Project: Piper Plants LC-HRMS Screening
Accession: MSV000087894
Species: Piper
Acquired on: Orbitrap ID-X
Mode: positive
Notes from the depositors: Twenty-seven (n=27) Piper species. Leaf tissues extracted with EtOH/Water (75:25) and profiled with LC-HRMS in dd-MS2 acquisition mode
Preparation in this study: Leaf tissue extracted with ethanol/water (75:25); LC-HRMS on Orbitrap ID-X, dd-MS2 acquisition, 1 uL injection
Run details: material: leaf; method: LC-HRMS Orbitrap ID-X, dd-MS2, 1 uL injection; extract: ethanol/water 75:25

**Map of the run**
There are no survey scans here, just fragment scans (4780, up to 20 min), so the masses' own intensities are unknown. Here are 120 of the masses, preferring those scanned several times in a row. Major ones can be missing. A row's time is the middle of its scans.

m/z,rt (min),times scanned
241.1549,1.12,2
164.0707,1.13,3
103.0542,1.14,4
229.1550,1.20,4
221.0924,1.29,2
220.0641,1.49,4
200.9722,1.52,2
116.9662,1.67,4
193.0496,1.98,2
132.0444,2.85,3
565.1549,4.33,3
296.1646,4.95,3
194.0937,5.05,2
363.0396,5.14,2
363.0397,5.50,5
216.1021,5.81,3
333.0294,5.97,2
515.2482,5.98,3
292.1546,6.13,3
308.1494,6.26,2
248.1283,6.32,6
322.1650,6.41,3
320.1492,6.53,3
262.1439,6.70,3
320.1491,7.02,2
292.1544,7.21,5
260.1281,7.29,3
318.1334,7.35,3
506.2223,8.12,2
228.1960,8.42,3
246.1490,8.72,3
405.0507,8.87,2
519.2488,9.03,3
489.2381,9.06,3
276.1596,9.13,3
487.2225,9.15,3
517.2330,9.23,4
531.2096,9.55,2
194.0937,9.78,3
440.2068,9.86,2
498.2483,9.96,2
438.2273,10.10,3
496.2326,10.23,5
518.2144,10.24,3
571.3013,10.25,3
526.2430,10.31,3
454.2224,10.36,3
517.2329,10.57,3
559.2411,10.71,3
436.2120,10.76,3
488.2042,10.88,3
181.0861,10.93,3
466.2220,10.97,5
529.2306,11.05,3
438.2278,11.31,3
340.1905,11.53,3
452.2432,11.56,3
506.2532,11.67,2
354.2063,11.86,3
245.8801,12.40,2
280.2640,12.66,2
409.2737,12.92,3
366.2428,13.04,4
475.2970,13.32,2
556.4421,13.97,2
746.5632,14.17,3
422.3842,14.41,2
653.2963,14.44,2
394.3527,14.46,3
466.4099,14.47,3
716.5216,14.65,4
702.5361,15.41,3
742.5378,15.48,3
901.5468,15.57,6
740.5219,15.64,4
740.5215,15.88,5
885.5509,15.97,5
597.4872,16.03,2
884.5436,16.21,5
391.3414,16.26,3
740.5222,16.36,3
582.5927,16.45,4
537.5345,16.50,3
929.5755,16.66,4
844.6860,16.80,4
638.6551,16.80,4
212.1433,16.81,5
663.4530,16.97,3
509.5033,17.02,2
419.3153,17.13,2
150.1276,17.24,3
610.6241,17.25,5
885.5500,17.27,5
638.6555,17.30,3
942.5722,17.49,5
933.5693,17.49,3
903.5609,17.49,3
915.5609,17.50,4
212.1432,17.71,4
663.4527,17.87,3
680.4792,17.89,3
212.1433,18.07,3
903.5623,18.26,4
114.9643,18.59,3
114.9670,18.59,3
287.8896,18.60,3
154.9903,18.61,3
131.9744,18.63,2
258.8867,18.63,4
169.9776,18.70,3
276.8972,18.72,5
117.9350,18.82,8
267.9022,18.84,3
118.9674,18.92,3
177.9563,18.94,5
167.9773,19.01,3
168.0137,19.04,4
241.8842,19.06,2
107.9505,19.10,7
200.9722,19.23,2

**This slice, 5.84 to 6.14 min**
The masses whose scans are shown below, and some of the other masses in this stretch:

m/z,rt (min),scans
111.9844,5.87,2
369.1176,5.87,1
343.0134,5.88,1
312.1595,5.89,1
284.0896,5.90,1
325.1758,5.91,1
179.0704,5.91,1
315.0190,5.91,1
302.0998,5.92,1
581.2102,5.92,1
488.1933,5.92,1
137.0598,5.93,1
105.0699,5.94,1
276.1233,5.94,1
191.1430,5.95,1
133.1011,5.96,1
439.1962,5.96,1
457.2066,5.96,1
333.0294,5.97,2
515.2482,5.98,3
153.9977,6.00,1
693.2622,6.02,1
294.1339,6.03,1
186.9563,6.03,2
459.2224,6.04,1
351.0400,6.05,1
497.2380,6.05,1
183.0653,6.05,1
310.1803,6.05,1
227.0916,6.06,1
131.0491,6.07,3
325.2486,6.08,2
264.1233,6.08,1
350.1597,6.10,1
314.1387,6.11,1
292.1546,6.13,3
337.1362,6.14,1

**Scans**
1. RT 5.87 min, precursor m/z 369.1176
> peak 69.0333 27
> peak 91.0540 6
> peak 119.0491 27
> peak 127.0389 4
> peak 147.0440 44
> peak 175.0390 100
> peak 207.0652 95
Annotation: The ion is C17H21O9+.
Candidates for C17H22O10 [M+H-H2O]+, with the chance of each:
- COc1cc(C=CC(=O)OC2C(O)C(O)OC(CO)C2O)cc(OC)c1O 0.06
- Sinapoylhexoside, COc1cc(C=CC(=O)OC2OC(CO)C(O)C(O)C2O)cc(OC)c1O 0.05
- COc1cc(C=CC(=O)OCC2OC(O)C(O)C(O)C2O)cc(OC)c1O 0.04
- none of these 0.85
Assigned peaks:
- 69.0333 C4H5O+
- 91.0540 C7H7+
- 119.0491 C8H7O+
- 127.0389 C6H7O3+
- 147.0440 C9H7O2+
- 175.0390 C10H7O3+ (C7H14O6 lost)
- 207.0652 C11H11O4+ (C6H10O5 lost)

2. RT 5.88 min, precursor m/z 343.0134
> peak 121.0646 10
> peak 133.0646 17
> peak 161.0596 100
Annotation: Low-mass fragments fit 121.0646 C8H9O+. Formula candidates: C15H13Cl2O5+ 0.10.

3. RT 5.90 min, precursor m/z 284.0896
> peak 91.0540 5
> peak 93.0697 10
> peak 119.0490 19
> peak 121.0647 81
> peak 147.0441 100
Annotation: The ion is C14H15NNaO4+. Another ion of the same compound would help confirm this.
Assigned peaks:
- 91.0540 C7H7+ (C7H8NNaO4 lost)
- 93.0697 C7H9+ (C7H6NNaO4 lost)
- 119.0490 C8H7O+ (C6H8NNaO3 lost)
- 121.0647 C8H9O+ (C6H6NNaO3 lost)
- 147.0441 C9H7O2+ (C5H8NNaO2 lost)

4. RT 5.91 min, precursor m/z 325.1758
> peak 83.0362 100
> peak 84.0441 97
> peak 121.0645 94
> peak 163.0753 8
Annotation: Best formula C16H24N2O5 as [M+H]+; not identified further.
Assigned peaks:
- 84.0441 C4H6NO+
- 121.0645 C8H9O+
- 163.0753 C10H11O2+ (C6H14N2O3 lost)

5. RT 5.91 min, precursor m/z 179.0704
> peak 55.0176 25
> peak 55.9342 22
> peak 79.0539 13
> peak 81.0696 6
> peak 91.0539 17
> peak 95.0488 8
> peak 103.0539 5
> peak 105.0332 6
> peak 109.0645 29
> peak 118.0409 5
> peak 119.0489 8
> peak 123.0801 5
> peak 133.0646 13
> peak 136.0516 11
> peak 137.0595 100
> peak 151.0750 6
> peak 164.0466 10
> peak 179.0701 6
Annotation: Ion C10H11O3+, likely [M+H]+ of C10H10O3; structure open.
Assigned peaks:
- 55.0176 C3H3O+ (C7H8O2 lost)
- 79.0539 C6H7+ (C4H4O3 lost)
- 81.0696 C6H9+ (C4H2O3 lost)
- 91.0539 C7H7+ (C3H4O3 lost)
- 95.0488 C6H7O+ (C4H4O2 lost)
- 103.0539 C8H7+ (C2H4O3 lost)
- 105.0332 C7H5O+ (C3H6O2 lost)
- 109.0645 C7H9O+ (C3H2O2 lost)
- 119.0489 C8H7O+ (C2H4O2 lost)
- 123.0801 C8H11O+ (C2O2 lost)
- 133.0646 C9H9O+ (CH2O2 lost)
- 136.0516 C8H8O2+•
- 137.0595 C8H9O2+ (C2H2O lost)
- 151.0750 C9H11O2+ (CO lost)
- 179.0701 C10H11O3+ precursor

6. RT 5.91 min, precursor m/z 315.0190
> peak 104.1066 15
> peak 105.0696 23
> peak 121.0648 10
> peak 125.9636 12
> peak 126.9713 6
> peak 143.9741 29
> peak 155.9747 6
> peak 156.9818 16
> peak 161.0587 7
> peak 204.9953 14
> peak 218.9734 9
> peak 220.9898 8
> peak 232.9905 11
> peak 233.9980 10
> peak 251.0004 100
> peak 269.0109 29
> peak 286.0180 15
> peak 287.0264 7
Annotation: Low-mass fragments fit 105.0696 C8H9+, 104.1066 C5H14NO+. Formula candidates: C12H12ClN2O4S+ 0.13.

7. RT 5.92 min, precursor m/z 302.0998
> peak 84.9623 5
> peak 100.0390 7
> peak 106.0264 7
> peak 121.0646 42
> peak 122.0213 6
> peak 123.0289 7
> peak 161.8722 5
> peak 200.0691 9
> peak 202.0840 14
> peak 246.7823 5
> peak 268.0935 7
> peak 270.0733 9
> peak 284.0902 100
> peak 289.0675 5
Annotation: The ion is C14H17NNaO5+. Another ion of the same compound would help confirm this.

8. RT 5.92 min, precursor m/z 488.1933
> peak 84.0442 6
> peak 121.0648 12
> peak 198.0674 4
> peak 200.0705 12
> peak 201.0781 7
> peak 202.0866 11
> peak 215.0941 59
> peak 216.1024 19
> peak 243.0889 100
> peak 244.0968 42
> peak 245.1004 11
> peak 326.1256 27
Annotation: Low-mass fragments fit 121.0648 C8H9O+, 84.0442 C4H6NO+.

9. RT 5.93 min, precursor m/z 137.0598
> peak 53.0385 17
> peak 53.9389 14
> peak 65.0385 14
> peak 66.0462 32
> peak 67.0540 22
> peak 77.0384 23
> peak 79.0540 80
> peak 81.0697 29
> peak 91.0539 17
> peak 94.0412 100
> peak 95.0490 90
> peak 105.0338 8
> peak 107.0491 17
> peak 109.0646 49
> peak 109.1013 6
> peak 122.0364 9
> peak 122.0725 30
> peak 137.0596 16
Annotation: The ion is C8H9O2+.
Assigned peaks:
- 53.0385 C4H5+ (C4H4O2 lost)
- 65.0385 C5H5+ (C3H4O2 lost)
- 67.0540 C5H7+ (C3H2O2 lost)
- 77.0384 C6H5+ (C2H4O2 lost)
- 79.0540 C6H7+ (C2H2O2 lost)
- 81.0697 C6H9+ (C2O2 lost)
- 91.0539 C7H7+ (CH2O2 lost)
- 94.0412 C6H6O+•
- 95.0490 C6H7O+ (C2H2O lost)
- 105.0338 C7H5O+ (CH4O lost)
- 107.0491 C7H7O+ (CH2O lost)
- 109.0646 C7H9O+ (CO lost)
- 137.0596 C8H9O2+ precursor

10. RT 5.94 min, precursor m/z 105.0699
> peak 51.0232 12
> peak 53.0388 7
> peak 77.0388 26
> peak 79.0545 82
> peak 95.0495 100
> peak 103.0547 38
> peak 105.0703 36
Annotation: The ion is C8H9+.

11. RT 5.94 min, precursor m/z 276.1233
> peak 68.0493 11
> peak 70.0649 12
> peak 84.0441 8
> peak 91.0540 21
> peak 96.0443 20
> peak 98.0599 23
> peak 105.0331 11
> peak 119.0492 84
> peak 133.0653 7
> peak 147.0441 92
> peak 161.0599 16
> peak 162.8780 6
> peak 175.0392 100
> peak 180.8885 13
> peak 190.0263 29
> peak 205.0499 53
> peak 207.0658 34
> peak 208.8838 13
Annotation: Tentatively COc1cc(C=CC(=O)N2CCCC2)cc2c1OCO2 or a related isomer (C15H17NO4, [M+H]+).
Candidates for C15H17NO4 [M+H]+, with the chance of each:
- COc1cc(C=CC(=O)N2CCCC2)cc2c1OCO2 0.32
- none of these 0.68
Assigned peaks:
- 68.0493 C4H6N+
- 70.0649 C4H8N+
- 84.0441 C4H6NO+ (C11H12O3 lost)
- 91.0540 C7H7+ (C8H11NO4 lost)
- 96.0443 C5H6NO+ (C10H12O3 lost)
- 98.0599 C5H8NO+ (C10H10O3 lost)
- 105.0331 C7H5O+ (C8H13NO3 lost)
- 119.0492 C8H7O+ (C7H11NO3 lost)
- 133.0653 C9H9O+ (C6H9NO3 lost)
- 147.0441 C9H7O2+ (C6H11NO2 lost)
- 161.0599 C10H9O2+ (C5H9NO2 lost)
- 175.0392 C10H7O3+ (C5H11NO lost)
- 190.0263 C10H6O4+•
- 205.0499 C11H9O4+ (C4H9N lost)

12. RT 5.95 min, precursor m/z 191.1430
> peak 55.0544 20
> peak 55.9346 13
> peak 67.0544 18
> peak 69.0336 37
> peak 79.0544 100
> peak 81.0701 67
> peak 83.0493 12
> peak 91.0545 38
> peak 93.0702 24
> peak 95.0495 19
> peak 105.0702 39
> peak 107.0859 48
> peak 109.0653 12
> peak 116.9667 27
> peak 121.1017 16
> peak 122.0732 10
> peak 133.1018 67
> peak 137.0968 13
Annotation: The ion is C13H19O+.
Assigned peaks:
- 55.0544 C4H7+ (C9H12O lost)
- 67.0544 C5H7+ (C8H12O lost)
- 69.0336 C4H5O+ (C9H14 lost)
- 79.0544 C6H7+ (C7H12O lost)
- 81.0701 C6H9+ (C7H10O lost)
- 83.0493 C5H7O+ (C8H12 lost)
- 91.0545 C7H7+ (C6H12O lost)
- 93.0702 C7H9+ (C6H10O lost)
- 95.0495 C6H7O+ (C7H12 lost)
- 105.0702 C8H9+ (C5H10O lost)
- 107.0859 C8H11+ (C5H8O lost)
- 109.0653 C7H9O+ (C6H10 lost)
- 121.1017 C9H13+ (C4H6O lost)
- 122.0732 C8H10O+•
- 133.1018 C10H13+ (C3H6O lost)
- 137.0968 C9H13O+ (C4H6 lost)

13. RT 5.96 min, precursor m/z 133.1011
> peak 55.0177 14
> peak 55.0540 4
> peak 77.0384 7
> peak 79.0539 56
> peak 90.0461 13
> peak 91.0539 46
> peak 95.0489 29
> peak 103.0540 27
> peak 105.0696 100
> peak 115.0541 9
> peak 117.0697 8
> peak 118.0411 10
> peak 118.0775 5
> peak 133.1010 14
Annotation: The ion is C10H13+. Class: Benzene and substituted derivatives.
Assigned peaks:
- 55.0540 C4H7+ (C6H6 lost)
- 77.0384 C6H5+ (C4H8 lost)
- 79.0539 C6H7+ (C4H6 lost)
- 90.0461 C7H6+•
- 91.0539 C7H7+ (C3H6 lost)
- 103.0540 C8H7+ (C2H6 lost)
- 105.0696 C8H9+ (C2H4 lost)
- 117.0697 C9H9+ (CH4 lost)
- 133.1010 C10H13+ precursor

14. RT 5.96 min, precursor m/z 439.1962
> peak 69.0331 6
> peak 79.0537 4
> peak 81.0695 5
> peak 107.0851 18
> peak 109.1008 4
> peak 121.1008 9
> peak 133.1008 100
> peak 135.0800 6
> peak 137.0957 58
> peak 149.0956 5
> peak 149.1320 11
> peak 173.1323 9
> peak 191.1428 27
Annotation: The ion is C22H31O9+.
Assigned peaks:
- 69.0331 C4H5O+
- 79.0537 C6H7+
- 81.0695 C6H9+
- 107.0851 C8H11+
- 109.1008 C8H13+
- 121.1008 C9H13+
- 133.1008 C10H13+
- 135.0800 C9H11O+
- 137.0957 C9H13O+
- 149.0956 C10H13O+
- 149.1320 C11H17+
- 173.1323 C13H17+
- 191.1428 C13H19O+

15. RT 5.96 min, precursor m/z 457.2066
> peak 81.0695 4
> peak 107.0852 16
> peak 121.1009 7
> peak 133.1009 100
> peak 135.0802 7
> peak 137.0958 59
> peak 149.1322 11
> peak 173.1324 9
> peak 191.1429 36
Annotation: The ion is C22H33O10+. Class: Fatty Acyls.
Assigned peaks:
- 81.0695 C6H9+
- 107.0852 C8H11+
- 121.1009 C9H13+
- 133.1009 C10H13+
- 135.0802 C9H11O+
- 137.0958 C9H13O+
- 149.1322 C11H17+
- 173.1324 C13H17+
- 191.1429 C13H19O+

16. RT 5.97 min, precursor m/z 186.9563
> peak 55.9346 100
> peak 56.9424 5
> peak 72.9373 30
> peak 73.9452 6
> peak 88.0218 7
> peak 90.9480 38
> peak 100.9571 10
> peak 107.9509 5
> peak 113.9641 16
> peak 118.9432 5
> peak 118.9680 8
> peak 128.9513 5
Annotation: Likely inorganic or metal-containing ion.

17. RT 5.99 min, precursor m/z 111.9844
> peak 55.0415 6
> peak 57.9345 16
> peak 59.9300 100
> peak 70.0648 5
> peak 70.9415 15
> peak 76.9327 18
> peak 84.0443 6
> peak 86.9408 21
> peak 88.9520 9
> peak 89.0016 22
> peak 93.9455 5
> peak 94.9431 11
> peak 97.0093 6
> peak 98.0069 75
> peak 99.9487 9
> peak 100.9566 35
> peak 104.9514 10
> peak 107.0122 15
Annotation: Likely inorganic or metal-containing ion.

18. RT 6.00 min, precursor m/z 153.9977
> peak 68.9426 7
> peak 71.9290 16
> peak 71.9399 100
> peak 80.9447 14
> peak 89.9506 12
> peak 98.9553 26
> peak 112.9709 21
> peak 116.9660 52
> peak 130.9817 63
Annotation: Likely inorganic or metal-containing ion.

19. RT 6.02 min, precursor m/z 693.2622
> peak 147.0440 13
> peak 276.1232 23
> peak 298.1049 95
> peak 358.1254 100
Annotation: Formula candidates: C34H42N2NaO12+ 0.16.

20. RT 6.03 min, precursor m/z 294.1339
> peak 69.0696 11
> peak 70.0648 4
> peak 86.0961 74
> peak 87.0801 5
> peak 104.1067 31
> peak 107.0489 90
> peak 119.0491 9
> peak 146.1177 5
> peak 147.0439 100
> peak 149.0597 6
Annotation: The ion is C15H20NO5+.
Assigned peaks:
- 69.0696 C5H9+
- 70.0648 C4H8N+
- 86.0961 C5H12N+
- 87.0801 C5H11O+
- 104.1067 C5H14NO+ (C10H6O4 lost)
- 107.0489 C7H7O+ (C8H13NO4 lost)
- 119.0491 C8H7O+ (C7H13NO4 lost)
- 146.1177 C7H16NO2+ (C8H4O3 lost)
- 147.0439 C9H7O2+ (C6H13NO3 lost)
- 149.0597 C9H9O2+ (C6H11NO3 lost)

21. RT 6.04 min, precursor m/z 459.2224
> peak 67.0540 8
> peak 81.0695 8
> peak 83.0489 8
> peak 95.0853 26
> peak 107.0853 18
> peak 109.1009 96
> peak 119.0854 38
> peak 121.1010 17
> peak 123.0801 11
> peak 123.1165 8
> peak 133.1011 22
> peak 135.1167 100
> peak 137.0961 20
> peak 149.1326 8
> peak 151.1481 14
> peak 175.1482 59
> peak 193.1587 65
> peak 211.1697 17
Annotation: Tentatively CC1=CC(=O)CC(C)(C)C1CCC(C)OC1OC(COC(=O)CC(=O)O)C(O)C(O)C1O or a related isomer (C22H34O10, [M+H]+). Class: Fatty Acyls.
Assigned peaks:
- 67.0540 C5H7+
- 81.0695 C6H9+
- 83.0489 C5H7O+
- 95.0853 C7H11+
- 107.0853 C8H11+
- 109.1009 C8H13+
- 119.0854 C9H11+
- 121.1010 C9H13+
- 123.0801 C8H11O+
- 123.1165 C9H15+
- 133.1011 C10H13+
- 135.1167 C10H15+
- 137.0961 C9H13O+
- 149.1326 C11H17+
- 151.1481 C11H19+
- 175.1482 C13H19+
- 193.1587 C13H21O+
- 211.1697 C13H23O2+

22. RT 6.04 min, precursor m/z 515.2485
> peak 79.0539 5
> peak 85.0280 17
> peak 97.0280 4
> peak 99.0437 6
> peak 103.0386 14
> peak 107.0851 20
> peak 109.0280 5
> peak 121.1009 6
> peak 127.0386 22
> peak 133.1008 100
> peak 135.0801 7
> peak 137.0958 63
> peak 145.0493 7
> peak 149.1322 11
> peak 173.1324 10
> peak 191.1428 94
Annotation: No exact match. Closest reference: a known compound, CC1=C(C=CC(C)OC2OC(CO)C(O)C(O)C2OC2OCC(O)(CO)C2O)C(C)(C)CC(=O)C1 ([M+H]+ 503.2487), shifted by +12.0000 (+C). That gives C25H38O11 ([M+H]+). The link is tentative.
Assigned peaks:
- 79.0539 C6H7+
- 85.0280 C4H5O2+
- 97.0280 C5H5O2+
- 107.0851 C8H11+
- 109.0280 C6H5O2+
- 121.1009 C9H13+
- 133.1008 C10H13+
- 135.0801 C9H11O+
- 137.0958 C9H13O+
- 145.0493 C6H9O4+
- 149.1322 C11H17+
- 173.1324 C13H17+
- 191.1428 C13H19O+

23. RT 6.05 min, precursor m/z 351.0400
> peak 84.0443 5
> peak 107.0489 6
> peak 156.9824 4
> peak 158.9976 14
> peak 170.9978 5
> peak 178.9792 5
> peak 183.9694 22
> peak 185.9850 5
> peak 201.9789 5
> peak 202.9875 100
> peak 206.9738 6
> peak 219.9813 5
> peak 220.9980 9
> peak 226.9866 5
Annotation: Low-mass fragments fit 107.0489 C7H7O+. Formula candidates: C13H11N4O6S+ 0.17.

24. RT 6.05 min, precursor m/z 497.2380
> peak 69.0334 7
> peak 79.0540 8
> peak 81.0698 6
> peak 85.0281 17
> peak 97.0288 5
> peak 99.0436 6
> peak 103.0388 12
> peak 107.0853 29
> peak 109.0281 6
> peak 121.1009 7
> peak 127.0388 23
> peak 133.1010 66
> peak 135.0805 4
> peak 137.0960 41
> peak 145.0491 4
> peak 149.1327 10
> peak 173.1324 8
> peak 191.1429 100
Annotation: Appears at about the same time as scan 22, and the two masses fit one molecule, C25H38O11, as [M+H]+ there and [M+H-H2O]+ here. So this ion is probably C25H37O10+.
Assigned peaks:
- 69.0334 C4H5O+
- 79.0540 C6H7+
- 81.0698 C6H9+
- 85.0281 C4H5O2+
- 97.0288 C5H5O2+
- 99.0436 C5H7O2+
- 103.0388 C4H7O3+
- 107.0853 C8H11+
- 109.0281 C6H5O2+
- 121.1009 C9H13+
- 127.0388 C6H7O3+
- 133.1010 C10H13+
- 135.0805 C9H11O+
- 137.0960 C9H13O+
- 145.0491 C6H9O4+
- 149.1327 C11H17+
- 173.1324 C13H17+
- 191.1429 C13H19O+

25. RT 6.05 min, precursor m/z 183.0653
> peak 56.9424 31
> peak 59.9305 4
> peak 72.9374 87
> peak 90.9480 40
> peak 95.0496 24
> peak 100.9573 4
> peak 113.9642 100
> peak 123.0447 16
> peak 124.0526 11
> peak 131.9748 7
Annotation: The ion is C9H11O4+. Some main peaks are unassigned, so the spectrum may be mixed.

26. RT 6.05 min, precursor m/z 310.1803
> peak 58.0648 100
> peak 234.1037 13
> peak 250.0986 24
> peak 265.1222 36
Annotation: The ion is C20H24NO2+.
Assigned peaks:
- 58.0648 C3H8N+
- 234.1037 C17H14O+•
- 250.0986 C17H14O2+•
- 265.1222 C18H17O2+ (C2H7N lost)

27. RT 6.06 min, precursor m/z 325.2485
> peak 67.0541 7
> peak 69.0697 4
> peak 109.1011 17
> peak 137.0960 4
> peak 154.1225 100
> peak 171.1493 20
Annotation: Ion C18H33N2O3+, likely [M+H]+ of C18H32N2O3; structure open.
Assigned peaks:
- 67.0541 C5H7+
- 69.0697 C5H9+
- 109.1011 C8H13+
- 137.0960 C9H13O+ (C9H20N2O2 lost)
- 154.1225 C9H16NO+ (C9H17NO2 lost)
- 171.1493 C9H19N2O+ (C9H14O2 lost)

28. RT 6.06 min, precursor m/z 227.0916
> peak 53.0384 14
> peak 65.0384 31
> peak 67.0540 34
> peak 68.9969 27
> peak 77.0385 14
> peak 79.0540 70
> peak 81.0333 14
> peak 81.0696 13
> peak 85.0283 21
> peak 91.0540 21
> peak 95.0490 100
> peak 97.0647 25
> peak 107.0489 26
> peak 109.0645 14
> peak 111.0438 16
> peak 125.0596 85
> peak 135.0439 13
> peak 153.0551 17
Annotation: Ion C11H15O5+, likely [M+H]+ of C11H14O5; structure open.
Assigned peaks:
- 53.0384 C4H5+ (C7H10O5 lost)
- 65.0384 C5H5+ (C6H10O5 lost)
- 67.0540 C5H7+ (C6H8O5 lost)
- 68.9969 C3HO2+ (C8H14O3 lost)
- 77.0385 C6H5+ (C5H10O5 lost)
- 79.0540 C6H7+ (C5H8O5 lost)
- 81.0333 C5H5O+ (C6H10O4 lost)
- 81.0696 C6H9+ (C5H6O5 lost)
- 85.0283 C4H5O2+ (C7H10O3 lost)
- 91.0540 C7H7+ (C4H8O5 lost)
- 95.0490 C6H7O+ (C5H8O4 lost)
- 97.0647 C6H9O+ (C5H6O4 lost)
- 107.0489 C7H7O+ (C4H8O4 lost)
- 109.0645 C7H9O+ (C4H6O4 lost)
- 111.0438 C6H7O2+ (C5H8O3 lost)
- 125.0596 C7H9O2+ (C4H6O3 lost)
- 135.0439 C8H7O2+ (C3H8O3 lost)
- 153.0551 C8H9O3+ (C3H6O2 lost)

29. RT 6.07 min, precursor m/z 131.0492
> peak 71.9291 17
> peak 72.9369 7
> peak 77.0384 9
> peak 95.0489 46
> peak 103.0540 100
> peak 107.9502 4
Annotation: The ion is C9H7O+.
Assigned peaks:
- 77.0384 C6H5+ (C3H2O lost)
- 103.0540 C8H7+ (CO lost)

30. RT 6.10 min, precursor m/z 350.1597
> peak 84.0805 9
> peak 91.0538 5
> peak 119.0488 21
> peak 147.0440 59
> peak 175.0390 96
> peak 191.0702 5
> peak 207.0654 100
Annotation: The ion is C18H24NO6+.
Assigned peaks:
- 84.0805 C5H10N+
- 91.0538 C7H7+
- 119.0488 C8H7O+
- 147.0440 C9H7O2+
- 175.0390 C10H7O3+ (C8H17NO3 lost)
- 191.0702 C11H11O3+ (C7H13NO3 lost)
- 207.0654 C11H11O4+ (C7H13NO2 lost)

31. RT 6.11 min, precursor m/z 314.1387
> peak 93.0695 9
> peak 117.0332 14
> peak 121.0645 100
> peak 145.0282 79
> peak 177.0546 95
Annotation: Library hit: feruloyltyramine; C18H19NO4; [M+H]+; COc1cc(C=CC(=O)NCCc2ccc(O)cc2)ccc1O.
Assigned peaks:
- 93.0695 C7H9+
- 117.0332 C8H5O+ (C10H15NO3 lost)
- 121.0645 C8H9O+ (piece *CCc1ccc(O)cc1)
- 145.0282 C9H5O2+ (C9H15NO2 lost)
- 177.0546 C10H9O3+ feruloyl acylium

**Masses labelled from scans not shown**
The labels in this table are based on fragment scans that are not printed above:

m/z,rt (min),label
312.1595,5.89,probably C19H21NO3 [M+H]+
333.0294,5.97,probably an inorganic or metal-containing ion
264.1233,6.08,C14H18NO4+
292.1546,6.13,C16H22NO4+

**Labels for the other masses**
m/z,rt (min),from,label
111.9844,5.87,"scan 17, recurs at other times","probably an inorganic or metal-containing ion (perhaps background, or a peak's tail)"
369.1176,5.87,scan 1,C17H21O9+
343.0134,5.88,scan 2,not assigned
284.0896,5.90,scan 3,probably C14H15NNaO4+
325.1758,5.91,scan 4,probably C16H24N2O5 [M+H]+
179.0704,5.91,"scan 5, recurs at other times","probably C10H10O3 [M+H]+ (perhaps background, or a peak's tail)"
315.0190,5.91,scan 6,not assigned
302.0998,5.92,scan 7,probably C14H17NNaO5+
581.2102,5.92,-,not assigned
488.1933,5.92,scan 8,not assigned
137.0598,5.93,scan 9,C8H9O2+
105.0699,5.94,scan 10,probably C8H9+
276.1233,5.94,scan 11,"tentatively COc1cc(C=CC(=O)N2CCCC2)cc2c1OCO2 or an isomer, C15H17NO4 [M+H]+"
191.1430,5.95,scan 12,C13H19O+
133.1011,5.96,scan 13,C10H13+
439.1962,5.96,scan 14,C22H31O9+
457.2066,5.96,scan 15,C22H33O10+
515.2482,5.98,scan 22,probably C25H38O11 [M+H]+
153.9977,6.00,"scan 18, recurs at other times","probably an inorganic or metal-containing ion (perhaps background, or a peak's tail)"
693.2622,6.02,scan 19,not assigned
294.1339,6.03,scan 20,C15H20NO5+
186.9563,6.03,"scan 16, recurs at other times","probably an inorganic or metal-containing ion (perhaps background, or a peak's tail)"
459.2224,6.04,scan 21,"tentatively CC1=CC(=O)CC(C)(C)C1CCC(C)OC1OC(COC(=O)CC(=O)O)C(O)C(O)C1O or an isomer, C22H34O10 [M+H]+"
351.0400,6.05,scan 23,not assigned
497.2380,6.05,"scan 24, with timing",probably [M+H-H2O]+ of the molecule that gives 515.2482 (C25H38O11)
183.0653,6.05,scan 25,probably C9H11O4+ (the spectrum may be mixed)
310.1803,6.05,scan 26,C20H24NO2+
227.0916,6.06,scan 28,probably C11H14O5 [M+H]+
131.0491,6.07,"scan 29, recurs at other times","C9H7O+ (perhaps background, or a peak's tail)"
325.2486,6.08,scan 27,probably C18H32N2O3 [M+H]+
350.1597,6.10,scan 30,C18H24NO6+
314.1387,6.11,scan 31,"putatively feruloyltyramine, C18H19NO4 [M+H]+"
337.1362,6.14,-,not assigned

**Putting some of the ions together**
- At 5.98 min, 2 masses probably come from one molecule, C25H38O11: 515.2482 [M+H]+ and 497.2380 [M+H-H2O]+.